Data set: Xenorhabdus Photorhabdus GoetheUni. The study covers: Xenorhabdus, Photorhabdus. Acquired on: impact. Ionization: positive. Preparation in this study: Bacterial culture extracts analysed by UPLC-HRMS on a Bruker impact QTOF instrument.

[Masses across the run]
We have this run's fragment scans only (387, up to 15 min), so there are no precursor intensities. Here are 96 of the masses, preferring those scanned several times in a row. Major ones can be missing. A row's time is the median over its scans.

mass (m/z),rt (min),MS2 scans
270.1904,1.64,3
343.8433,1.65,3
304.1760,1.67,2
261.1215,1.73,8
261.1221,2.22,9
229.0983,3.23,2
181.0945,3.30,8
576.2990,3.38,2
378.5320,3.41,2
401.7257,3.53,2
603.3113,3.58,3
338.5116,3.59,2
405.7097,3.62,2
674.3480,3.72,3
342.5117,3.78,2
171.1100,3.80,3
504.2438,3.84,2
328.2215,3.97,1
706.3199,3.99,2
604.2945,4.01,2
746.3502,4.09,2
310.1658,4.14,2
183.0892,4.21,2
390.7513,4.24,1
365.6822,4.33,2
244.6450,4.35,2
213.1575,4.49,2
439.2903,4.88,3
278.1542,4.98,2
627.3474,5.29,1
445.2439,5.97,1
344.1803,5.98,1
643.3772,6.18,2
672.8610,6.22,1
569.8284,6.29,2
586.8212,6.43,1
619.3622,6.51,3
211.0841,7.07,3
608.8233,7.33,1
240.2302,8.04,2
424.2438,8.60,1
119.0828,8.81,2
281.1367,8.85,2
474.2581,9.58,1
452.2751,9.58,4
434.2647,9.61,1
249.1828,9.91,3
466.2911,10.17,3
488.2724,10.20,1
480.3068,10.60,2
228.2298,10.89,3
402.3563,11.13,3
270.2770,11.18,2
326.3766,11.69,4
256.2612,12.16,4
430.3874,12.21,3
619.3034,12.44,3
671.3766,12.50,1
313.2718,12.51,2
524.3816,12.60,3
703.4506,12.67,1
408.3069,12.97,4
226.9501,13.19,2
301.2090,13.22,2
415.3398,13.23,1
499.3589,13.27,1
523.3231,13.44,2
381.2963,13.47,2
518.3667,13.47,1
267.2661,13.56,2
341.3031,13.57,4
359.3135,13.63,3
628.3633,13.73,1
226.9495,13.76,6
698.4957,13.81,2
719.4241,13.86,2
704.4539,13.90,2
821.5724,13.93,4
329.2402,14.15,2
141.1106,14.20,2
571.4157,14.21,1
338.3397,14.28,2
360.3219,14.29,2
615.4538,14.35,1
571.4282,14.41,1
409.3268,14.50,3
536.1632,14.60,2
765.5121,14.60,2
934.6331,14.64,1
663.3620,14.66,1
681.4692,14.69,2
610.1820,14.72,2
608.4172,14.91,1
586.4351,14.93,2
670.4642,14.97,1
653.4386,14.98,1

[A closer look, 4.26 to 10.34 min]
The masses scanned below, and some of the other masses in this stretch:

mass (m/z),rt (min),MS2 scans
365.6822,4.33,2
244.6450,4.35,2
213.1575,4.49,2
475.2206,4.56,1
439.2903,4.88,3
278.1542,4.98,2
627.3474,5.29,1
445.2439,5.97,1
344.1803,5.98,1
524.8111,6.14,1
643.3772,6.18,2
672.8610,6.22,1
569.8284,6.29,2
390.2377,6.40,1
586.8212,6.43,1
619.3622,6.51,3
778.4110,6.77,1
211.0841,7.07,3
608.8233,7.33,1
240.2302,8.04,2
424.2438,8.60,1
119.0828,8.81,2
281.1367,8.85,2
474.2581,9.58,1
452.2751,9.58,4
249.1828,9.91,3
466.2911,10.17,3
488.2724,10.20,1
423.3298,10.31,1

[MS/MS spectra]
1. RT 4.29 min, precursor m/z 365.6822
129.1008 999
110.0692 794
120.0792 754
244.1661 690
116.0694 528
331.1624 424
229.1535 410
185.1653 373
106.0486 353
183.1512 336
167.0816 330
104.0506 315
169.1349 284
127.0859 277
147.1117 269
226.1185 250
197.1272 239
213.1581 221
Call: By mass alone: 116.0694 C5H10NO2+, 106.0486 C3H8NO3+. No formula scored well. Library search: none.

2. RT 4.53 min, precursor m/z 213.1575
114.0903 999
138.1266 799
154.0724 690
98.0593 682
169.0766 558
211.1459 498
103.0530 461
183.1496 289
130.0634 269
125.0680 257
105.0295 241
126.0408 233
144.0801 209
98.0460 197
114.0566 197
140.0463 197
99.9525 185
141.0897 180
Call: Best ion formula, uncertain: C11H21N2O2+. This scan alone may not settle the call.

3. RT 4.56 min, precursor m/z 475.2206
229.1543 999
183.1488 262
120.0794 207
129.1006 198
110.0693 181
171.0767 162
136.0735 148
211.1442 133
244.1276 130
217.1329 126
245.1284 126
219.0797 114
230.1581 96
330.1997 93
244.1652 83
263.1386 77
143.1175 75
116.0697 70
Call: Best ion formula, uncertain: C20H35N4O7S+.
Annotated peaks: 244.1276 = C10H18N3O4+ | 183.1488 = C10H19N2O+ | 143.1175 = C7H15N2O+ | 136.0735 = C8H10NO+ | 129.1006 = C6H13N2O+ | 120.0794 = C8H10N+ | 116.0697 = C5H10NO2+ | 110.0693 = C5H8N3+

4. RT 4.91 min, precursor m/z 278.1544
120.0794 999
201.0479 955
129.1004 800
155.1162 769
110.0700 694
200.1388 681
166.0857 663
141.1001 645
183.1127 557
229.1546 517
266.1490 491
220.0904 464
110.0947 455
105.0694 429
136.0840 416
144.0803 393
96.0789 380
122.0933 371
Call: By mass alone: 105.0694 C8H9+. No formula scored well. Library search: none.

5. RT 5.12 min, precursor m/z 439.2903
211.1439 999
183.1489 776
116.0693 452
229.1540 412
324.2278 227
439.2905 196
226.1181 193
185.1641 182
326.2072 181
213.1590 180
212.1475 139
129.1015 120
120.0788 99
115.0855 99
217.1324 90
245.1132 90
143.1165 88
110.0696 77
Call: Ion C22H39N4O5+, likely [M+H]+ of C22H38N4O5; structure open. This scan alone may not settle the call.
Annotated peaks: 439.2905 = precursor | 245.1132 = C10H17N2O5+ | 217.1324 = C13H17N2O+ | 213.1590 = C11H21N2O2+ | 185.1641 = C10H21N2O+ | 183.1489 = C10H19N2O+ | 143.1165 = C7H15N2O+ | 129.1015 = C6H13N2O+ | 120.0788 = C8H10N+ | 116.0693 = C5H10NO2+ | 115.0855 = C5H11N2O+ | 110.0696 = C5H8N3+
Ranked candidates for C22H38N4O5 [M+H]+: CC(C)CC(N)C(=O)N1CCCC1C(=O)N1CCCC1C(=O)NC(CC(C)C)C(=O)O: 0.08 | CCC(C)C(N)C(=O)N1CCCC1C(=O)N1CCCC1C(=O)NC(CC(C)C)C(=O)O (in silico): 0.06 | CCC(C)C(NC(=O)C1CCCN1C(=O)C1CCCN1C(=O)C(N)CC(C)C)C(=O)O (in silico): 0.03 | CCC(C)C(N)C(=O)N1CCCC1C(=O)N1CCCC1C(=O)NC(C(=O)O)C(C)CC (in silico): 0.03 | none of these: 0.80

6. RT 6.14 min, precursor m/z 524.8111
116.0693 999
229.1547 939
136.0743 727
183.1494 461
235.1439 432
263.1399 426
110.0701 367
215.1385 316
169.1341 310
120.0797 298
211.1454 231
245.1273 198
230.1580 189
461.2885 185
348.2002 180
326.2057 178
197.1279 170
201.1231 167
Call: By mass alone: 116.0693 C5H10NO2+. No formula scored well. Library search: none.

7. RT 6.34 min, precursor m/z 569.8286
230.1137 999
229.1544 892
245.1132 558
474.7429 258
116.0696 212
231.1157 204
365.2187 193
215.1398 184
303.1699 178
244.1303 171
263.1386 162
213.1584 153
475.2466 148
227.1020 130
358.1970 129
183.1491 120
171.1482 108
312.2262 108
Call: By mass alone: 116.0696 C5H10NO2+. No formula scored well. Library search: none.

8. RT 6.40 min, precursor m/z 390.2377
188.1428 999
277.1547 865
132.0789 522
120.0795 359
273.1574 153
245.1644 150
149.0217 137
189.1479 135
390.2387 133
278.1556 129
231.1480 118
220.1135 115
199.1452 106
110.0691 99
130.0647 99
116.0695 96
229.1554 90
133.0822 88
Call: Best ion formula, uncertain: C21H32N3O4+.
Annotated peaks: 390.2387 = precursor | 273.1574 = C16H21N2O2+ | 245.1644 = C15H21N2O+ | 231.1480 = C14H19N2O+ | 229.1554 = C16H21O+ | 199.1452 = C15H19+ | 188.1428 = C13H18N+ | 149.0217 = C8H5O3+ | 132.0789 = C9H10N+ | 130.0647 = C9H8N+ | 120.0795 = C8H10N+ | 116.0695 = C5H10NO2+ | 110.0691 = C5H8N3+

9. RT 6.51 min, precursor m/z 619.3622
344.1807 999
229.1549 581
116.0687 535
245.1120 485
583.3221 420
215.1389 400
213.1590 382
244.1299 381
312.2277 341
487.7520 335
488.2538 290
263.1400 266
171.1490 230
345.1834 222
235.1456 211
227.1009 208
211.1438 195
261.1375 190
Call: By mass alone: 116.0687 C5H10NO2+. No formula scored well. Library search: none.

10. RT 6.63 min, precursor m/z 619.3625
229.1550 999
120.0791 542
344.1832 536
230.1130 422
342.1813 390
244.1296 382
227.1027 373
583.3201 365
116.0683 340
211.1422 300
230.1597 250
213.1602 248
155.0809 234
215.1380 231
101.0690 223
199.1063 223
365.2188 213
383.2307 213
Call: By mass alone: 116.0683 C5H10NO2+, 101.0690 C4H9N2O+. No formula scored well. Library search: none.

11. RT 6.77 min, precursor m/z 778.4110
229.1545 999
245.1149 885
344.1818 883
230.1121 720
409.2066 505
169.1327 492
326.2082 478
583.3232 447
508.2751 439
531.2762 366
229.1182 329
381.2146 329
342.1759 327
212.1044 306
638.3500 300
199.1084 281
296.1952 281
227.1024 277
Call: No formula scored well. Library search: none.

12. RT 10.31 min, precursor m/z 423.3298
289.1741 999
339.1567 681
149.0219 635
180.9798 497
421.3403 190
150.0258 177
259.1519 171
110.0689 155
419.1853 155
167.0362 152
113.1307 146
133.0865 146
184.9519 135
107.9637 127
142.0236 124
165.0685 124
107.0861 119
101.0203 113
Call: Best ion formula, uncertain: C22H47O7+. Another ion of the same compound would help confirm this. Much of the strong signal is not assigned to this ion.

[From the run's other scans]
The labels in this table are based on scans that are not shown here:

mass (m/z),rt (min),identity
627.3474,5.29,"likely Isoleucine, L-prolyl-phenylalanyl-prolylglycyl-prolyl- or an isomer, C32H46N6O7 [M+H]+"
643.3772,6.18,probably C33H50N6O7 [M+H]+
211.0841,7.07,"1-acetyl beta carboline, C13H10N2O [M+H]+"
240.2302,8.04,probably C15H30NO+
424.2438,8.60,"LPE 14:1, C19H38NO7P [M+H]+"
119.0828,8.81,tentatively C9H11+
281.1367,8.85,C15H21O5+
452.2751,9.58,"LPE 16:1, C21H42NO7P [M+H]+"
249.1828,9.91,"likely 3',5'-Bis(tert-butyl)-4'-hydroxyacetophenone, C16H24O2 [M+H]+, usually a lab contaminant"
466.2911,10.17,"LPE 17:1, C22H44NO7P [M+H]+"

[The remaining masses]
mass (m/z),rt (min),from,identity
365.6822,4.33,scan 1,not assigned
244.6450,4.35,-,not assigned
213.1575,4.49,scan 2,tentatively C11H21N2O2+
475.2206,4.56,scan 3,tentatively C20H35N4O7S+
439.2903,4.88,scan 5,probably C22H38N4O5 [M+H]+
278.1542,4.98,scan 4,not assigned
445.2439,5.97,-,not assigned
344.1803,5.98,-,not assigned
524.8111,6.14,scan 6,not assigned
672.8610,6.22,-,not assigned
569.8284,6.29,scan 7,not assigned
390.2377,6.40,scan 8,tentatively C21H32N3O4+
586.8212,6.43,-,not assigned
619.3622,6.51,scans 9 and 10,not assigned
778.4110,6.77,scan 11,not assigned
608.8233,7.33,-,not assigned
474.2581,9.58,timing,probably [M+Na]+ of the molecule that gives 452.2751 (LPE 16:1)
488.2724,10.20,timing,probably [M+Na]+ of the molecule that gives 466.2911 (LPE 17:1)
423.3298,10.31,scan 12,tentatively C22H47O7+ (the spectrum may be mixed)

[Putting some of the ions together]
- At 9.58 min, 2 masses probably come from one molecule, LPE 16:1 (C21H42NO7P): 452.2751 [M+H]+ and 474.2581 [M+Na]+.
- At 10.17 min, 2 masses probably come from one molecule, LPE 17:1 (C22H44NO7P): 466.2911 [M+H]+ and 488.2724 [M+Na]+.